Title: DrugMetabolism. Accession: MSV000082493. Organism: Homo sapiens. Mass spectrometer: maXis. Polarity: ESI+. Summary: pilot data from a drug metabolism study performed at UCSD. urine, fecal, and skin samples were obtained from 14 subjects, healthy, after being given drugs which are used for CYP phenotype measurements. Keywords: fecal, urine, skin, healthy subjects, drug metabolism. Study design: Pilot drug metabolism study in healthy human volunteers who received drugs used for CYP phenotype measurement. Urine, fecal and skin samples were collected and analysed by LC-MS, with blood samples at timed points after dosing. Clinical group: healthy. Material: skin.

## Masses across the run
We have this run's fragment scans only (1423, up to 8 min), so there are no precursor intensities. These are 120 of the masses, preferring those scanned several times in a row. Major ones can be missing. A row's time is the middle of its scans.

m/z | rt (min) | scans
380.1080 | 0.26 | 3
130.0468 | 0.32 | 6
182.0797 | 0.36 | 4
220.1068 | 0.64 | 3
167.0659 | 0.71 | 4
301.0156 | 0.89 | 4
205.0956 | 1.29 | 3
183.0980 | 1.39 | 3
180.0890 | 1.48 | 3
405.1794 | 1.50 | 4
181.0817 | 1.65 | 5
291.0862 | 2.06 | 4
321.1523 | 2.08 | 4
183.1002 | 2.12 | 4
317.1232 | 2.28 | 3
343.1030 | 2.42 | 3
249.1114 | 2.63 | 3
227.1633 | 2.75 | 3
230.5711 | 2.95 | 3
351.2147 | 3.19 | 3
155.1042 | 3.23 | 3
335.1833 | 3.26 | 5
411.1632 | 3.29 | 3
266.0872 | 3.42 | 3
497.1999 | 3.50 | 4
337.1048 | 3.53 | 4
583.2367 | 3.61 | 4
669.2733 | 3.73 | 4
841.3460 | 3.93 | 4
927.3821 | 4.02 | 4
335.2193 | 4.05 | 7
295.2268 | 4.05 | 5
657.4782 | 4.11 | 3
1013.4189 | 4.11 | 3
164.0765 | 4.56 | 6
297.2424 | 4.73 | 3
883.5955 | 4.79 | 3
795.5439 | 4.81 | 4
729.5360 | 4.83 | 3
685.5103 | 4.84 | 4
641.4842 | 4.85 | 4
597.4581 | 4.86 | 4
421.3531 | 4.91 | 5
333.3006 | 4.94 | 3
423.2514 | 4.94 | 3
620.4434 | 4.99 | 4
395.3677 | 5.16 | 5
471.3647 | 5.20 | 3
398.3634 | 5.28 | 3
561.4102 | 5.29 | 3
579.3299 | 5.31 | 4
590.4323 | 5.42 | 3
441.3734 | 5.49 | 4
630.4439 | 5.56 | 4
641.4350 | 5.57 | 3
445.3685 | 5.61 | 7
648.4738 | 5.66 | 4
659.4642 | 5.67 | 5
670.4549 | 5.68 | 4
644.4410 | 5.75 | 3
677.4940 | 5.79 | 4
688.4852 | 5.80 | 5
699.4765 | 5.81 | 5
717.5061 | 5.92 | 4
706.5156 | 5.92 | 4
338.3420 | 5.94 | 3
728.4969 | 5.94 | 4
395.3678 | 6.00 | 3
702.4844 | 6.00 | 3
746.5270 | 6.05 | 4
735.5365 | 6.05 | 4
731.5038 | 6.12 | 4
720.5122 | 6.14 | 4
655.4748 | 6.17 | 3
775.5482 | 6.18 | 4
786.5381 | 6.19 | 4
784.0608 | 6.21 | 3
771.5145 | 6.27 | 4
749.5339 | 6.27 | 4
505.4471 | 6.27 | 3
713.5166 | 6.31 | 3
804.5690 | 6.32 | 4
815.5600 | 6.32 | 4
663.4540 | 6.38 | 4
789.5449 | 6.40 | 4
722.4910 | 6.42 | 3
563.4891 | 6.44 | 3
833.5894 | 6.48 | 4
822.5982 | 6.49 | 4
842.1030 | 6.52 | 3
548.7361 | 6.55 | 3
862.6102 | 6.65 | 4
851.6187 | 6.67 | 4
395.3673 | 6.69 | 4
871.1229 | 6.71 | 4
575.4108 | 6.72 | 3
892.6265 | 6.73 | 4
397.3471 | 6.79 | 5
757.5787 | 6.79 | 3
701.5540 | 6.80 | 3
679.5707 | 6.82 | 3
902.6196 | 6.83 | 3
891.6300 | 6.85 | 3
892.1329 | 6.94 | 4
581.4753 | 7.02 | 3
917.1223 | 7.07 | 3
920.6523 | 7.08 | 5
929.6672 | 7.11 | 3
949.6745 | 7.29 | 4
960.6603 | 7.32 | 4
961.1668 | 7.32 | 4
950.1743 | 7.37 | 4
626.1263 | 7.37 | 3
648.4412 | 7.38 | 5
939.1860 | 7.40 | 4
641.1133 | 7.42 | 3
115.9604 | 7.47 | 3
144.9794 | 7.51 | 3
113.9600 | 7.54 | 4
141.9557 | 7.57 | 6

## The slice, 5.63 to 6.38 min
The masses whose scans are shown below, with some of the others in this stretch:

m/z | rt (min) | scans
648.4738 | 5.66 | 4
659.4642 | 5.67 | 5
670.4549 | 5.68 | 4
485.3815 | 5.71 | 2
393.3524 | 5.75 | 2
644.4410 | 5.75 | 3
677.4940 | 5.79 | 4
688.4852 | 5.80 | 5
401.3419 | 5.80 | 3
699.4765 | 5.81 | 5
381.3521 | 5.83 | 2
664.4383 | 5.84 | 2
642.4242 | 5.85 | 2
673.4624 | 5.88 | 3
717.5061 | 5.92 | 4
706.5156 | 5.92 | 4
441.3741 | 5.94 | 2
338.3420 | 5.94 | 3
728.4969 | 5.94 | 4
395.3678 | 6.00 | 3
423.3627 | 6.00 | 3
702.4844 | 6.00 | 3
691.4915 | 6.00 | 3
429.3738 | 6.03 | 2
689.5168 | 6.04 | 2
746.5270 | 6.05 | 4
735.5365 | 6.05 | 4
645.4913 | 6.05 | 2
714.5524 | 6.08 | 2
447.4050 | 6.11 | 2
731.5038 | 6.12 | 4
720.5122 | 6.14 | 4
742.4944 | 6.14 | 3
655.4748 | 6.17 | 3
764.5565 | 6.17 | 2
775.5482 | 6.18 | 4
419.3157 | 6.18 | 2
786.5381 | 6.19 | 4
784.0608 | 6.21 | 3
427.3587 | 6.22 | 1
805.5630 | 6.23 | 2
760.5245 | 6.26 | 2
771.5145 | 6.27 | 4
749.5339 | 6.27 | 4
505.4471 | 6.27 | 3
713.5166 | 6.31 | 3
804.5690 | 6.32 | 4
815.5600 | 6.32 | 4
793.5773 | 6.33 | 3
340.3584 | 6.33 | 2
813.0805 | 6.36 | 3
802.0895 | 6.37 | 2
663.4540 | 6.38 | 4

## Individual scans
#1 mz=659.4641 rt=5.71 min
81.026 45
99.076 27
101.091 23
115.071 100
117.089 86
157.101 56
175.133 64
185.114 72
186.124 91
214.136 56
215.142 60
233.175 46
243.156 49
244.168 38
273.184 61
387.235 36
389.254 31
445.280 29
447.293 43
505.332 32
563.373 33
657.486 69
Formula only (level 4): ion C34H62F3N6OS+; adduct uncertain.
Fragment ions: 563.373: C27H50F3N6OS+ (loss of C7H12); 505.332: C24H44F3N6S+; 447.293: C22H41F2N4OS+; 244.168: C16H22NO+; 214.136: C10H20N3S+; 175.133: C7H16FN4+

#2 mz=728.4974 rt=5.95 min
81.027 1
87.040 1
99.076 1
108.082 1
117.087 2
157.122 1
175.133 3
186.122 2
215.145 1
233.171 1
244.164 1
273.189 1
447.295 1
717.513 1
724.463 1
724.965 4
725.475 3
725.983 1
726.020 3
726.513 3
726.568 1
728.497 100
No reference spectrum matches. No confident formula. By mass alone: 108.082 C7H10N+.

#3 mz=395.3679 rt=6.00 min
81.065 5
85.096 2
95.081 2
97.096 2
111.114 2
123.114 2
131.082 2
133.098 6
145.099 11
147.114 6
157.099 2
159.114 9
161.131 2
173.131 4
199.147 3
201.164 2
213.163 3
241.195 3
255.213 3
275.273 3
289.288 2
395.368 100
Ion formula probably C29H47+. This scan alone may not settle the call.

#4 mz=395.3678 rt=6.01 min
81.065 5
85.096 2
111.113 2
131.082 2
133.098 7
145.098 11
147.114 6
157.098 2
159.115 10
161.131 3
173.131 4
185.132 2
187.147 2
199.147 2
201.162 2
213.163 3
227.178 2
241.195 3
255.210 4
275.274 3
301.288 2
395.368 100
Ion formula probably C29H47+.

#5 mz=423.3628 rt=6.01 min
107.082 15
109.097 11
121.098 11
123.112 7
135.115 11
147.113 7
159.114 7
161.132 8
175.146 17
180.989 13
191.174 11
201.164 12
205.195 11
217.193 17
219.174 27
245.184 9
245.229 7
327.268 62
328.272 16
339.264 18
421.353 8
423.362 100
Likely formula C30H46O ([M+H]+, ion C30H47O+).
Fragment ions: 423.362: C30H47O+ precursor; 339.264: C24H35O+ (loss of C6H12); 327.268: C23H35O+ (loss of C7H12); 219.174: C15H23O+; 217.193: C16H25+; 205.195: C15H25+; 201.164: C15H21+; 175.146: C13H19+; 161.132: C12H17+; 135.115: C10H15+

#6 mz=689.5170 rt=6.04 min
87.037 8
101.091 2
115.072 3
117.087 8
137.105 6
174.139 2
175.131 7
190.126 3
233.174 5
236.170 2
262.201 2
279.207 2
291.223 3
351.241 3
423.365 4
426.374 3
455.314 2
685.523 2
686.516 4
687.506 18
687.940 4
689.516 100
Ion formula probably C36H74NaO10+. Another ion of the same compound would help confirm this.

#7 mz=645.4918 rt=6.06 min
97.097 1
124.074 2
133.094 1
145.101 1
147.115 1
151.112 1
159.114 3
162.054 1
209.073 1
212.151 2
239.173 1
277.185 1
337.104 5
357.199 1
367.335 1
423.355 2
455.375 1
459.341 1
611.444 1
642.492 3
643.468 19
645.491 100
Composition C34H70NaO9+; not identified further. Another ion of the same compound would help confirm this.

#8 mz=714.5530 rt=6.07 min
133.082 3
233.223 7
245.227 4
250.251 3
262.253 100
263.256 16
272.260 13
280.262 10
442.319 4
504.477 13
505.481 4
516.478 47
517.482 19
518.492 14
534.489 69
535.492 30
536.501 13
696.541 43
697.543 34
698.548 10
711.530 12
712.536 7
A weak lead: HexCer 34:2;O3, C40H75NO9, [M+H]+.
Fragment ions: 696.541: C40H74NO8+ (loss of H2O); 536.501: C34H66NO3+; 534.489: C34H64NO3+; 518.492: C34H64NO2+; 516.478: C34H62NO2+; 504.477: C33H62NO2+; 280.262: C18H34NO+; 272.260: C16H34NO2+; 262.253: C18H32N+; 245.227: C18H29+; 233.223: C17H29+

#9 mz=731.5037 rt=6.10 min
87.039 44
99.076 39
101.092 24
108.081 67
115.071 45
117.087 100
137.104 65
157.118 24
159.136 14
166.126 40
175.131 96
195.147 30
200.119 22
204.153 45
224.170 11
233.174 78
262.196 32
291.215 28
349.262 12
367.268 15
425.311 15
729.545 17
Ion formula probably C41H73NaO7P+. Another ion of the same compound would help confirm this. Some main peaks are unassigned, so the spectrum may be mixed.

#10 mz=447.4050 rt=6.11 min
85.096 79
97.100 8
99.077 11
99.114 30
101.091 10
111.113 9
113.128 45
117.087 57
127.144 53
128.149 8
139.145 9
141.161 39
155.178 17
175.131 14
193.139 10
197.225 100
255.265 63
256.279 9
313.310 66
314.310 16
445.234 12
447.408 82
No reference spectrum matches. No confident formula. By mass alone: 155.178 C11H23+, 97.100 C7H13+.

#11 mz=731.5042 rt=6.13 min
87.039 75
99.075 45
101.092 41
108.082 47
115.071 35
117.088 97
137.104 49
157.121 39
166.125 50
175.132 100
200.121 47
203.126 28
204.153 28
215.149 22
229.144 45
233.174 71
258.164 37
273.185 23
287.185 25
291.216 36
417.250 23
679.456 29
Ion formula probably C41H73NaO7P+. Another ion of the same compound would help confirm this.

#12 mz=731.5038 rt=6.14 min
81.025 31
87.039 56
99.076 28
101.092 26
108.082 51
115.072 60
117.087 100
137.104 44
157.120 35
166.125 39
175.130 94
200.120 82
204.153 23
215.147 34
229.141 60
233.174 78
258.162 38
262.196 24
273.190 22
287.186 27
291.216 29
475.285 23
Ion formula probably C41H73NaO7P+. Another ion of the same compound would help confirm this.

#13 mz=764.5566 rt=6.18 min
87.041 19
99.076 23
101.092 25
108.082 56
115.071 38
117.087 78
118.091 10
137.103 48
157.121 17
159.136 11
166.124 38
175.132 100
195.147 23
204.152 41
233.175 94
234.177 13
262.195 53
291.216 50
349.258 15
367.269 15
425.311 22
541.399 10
Ion formula probably C42H79NNaO9+. Another ion of the same compound would help confirm this.

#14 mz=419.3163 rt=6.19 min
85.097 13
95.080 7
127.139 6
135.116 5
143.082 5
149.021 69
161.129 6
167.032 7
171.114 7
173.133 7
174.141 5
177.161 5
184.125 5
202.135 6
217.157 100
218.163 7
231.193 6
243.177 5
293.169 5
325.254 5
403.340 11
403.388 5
Ion formula probably C26H43O4+. Class: Benzene and substituted derivatives.
Fragment ions: 325.254: C23H33O+; 231.193: C13H27O3+; 217.157: C15H21O+; 177.161: C13H21+; 173.133: C13H17+; 167.032: C8H7O4+; 149.021: C8H5O3+; 135.116: C10H15+

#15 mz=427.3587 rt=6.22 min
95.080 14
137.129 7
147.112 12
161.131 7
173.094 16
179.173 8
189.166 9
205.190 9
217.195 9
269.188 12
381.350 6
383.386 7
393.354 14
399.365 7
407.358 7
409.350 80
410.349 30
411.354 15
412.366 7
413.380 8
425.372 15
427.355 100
Ion formula probably C29H47O2+.

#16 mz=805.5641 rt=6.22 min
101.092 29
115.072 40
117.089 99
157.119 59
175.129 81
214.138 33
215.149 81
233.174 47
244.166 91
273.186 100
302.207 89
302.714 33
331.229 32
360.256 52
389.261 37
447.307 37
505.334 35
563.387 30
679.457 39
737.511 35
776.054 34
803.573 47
A weak lead: PC 38:7, C46H78NO8P, [M+H]+. The selected precursor is its M+1 isotope peak.

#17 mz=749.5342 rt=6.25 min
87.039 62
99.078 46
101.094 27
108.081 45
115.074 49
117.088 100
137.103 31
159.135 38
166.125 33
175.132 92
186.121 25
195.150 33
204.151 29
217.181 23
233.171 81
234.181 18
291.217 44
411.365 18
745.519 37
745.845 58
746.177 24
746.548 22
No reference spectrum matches. No confident formula. By mass alone: 108.081 C7H10N+.

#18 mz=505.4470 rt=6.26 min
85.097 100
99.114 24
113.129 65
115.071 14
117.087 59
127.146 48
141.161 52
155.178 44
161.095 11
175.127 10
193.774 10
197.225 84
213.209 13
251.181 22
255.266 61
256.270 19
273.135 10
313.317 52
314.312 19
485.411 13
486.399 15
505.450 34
Ion formula probably C29H61O6+.

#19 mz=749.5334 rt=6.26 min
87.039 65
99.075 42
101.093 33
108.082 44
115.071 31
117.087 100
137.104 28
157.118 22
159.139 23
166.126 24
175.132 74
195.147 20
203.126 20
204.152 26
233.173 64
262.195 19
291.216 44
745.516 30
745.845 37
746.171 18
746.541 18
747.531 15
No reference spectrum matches. No confident formula. By mass alone: 159.139 C9H19O2+, 108.082 C7H10N+.

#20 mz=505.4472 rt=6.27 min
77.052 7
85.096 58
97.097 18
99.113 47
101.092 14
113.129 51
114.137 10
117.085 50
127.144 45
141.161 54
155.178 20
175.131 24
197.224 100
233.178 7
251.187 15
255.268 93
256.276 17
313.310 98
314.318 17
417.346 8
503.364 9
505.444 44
Ion formula probably C29H61O6+.
Ranked candidates for C29H60O6 [M+H]+: CCCCCCCCCCCCCCOCC(C)OCC(C)OCC(C)OCC(C)OCC(C)O (in silico) (14%); other (86%)
Fragment ions: 505.444: C29H61O6+ precursor; 313.310: C20H41O2+; 255.268: C17H35O+; 251.187: C12H27O5+; 197.224: C14H29+; 175.131: C9H19O3+; 155.178: C11H23+

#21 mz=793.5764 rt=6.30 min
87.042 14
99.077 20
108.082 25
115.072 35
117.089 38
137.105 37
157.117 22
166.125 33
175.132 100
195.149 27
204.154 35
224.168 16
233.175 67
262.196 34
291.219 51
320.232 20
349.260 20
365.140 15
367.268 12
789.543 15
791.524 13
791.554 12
Ion formula probably C44H83NaO8P+. Another ion of the same compound would help confirm this.
Fragment ions: 233.175: C12H25O4+; 175.132: C9H19O3+; 117.089: C6H13O2+; 87.042: C4H7O2+

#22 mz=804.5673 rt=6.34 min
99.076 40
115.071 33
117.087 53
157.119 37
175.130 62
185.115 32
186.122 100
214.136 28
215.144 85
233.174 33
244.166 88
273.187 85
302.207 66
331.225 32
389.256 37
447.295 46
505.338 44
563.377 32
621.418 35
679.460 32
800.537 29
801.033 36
Ion formula probably C45H79N3O7P+. Another ion of the same compound would help confirm this.
Fragment ions: 679.460: C39H68O7P+; 563.377: C28H56N2O7P+; 447.295: C22H44N2O5P+; 244.166: C11H22N3O3+; 233.174: C12H25O4+; 215.144: C15H19O+; 186.122: C8H16N3O2+; 185.115: C10H17O3+

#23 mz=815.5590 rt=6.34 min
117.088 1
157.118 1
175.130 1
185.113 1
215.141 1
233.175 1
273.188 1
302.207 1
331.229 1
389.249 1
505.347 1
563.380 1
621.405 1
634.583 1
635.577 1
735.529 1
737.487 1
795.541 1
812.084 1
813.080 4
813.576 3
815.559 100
Ion formula probably C46H81NaO8P+. Another ion of the same compound would help confirm this.

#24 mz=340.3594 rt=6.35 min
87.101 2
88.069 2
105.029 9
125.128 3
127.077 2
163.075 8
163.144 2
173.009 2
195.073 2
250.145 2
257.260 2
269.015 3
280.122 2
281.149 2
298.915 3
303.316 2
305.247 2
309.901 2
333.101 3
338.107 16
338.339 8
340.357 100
Ion formula probably C22H46NO+. This scan alone may not settle the call.

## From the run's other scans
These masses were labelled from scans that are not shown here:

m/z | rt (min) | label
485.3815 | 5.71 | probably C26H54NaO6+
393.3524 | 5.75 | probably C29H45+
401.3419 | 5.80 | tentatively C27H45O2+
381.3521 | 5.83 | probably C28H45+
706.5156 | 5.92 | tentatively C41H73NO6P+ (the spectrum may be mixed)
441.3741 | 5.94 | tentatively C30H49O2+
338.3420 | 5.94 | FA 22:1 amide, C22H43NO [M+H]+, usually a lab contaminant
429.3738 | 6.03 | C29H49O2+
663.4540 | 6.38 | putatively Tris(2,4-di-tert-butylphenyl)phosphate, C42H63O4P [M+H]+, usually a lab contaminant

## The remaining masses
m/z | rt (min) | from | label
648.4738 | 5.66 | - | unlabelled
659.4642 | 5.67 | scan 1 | C34H62F3N6OS+
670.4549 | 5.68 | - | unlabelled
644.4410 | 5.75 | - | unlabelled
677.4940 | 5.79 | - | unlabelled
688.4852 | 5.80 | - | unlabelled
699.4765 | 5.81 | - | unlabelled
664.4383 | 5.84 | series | probably a PEG-type polymer or detergent, one of a series 44.026 Da apart in neutral mass
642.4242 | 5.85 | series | probably a PEG-type polymer or detergent, one of a series 44.026 Da apart in neutral mass
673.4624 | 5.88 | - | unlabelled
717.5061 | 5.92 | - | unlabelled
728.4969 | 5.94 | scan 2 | unlabelled
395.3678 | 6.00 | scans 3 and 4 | tentatively C29H47+
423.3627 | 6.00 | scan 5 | probably C30H46O [M+H]+
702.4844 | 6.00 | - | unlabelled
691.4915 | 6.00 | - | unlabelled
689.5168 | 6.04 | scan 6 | tentatively C36H74NaO10+, in a PEG-type series, so probably a contaminant
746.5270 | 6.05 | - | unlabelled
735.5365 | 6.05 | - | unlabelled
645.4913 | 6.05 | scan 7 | probably C34H70NaO9+, in a PEG-type series, so probably a contaminant
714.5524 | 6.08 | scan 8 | tentatively HexCer 34:2;O3, C40H75NO9 [M+H]+
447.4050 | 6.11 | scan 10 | unlabelled
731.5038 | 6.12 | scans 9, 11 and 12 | tentatively C41H73NaO7P+ (the spectrum may be mixed)
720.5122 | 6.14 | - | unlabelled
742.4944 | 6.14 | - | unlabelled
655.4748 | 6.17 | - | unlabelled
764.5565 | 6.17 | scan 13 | tentatively C42H79NNaO9+
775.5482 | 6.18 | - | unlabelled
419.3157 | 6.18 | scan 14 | tentatively C26H43O4+
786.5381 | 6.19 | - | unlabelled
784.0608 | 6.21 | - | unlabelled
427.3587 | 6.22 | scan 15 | tentatively C29H47O2+
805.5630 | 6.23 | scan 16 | perhaps an isotope peak of C46H79NO8P+
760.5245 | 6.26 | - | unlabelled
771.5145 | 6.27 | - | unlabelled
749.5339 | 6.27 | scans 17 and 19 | unlabelled
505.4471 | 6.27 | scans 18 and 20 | tentatively C29H61O6+
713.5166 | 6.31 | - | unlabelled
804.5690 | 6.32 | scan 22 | tentatively C45H79N3O7P+
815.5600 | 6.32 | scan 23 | tentatively C46H81NaO8P+
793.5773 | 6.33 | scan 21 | tentatively C44H83NaO8P+
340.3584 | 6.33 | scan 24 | tentatively C22H46NO+
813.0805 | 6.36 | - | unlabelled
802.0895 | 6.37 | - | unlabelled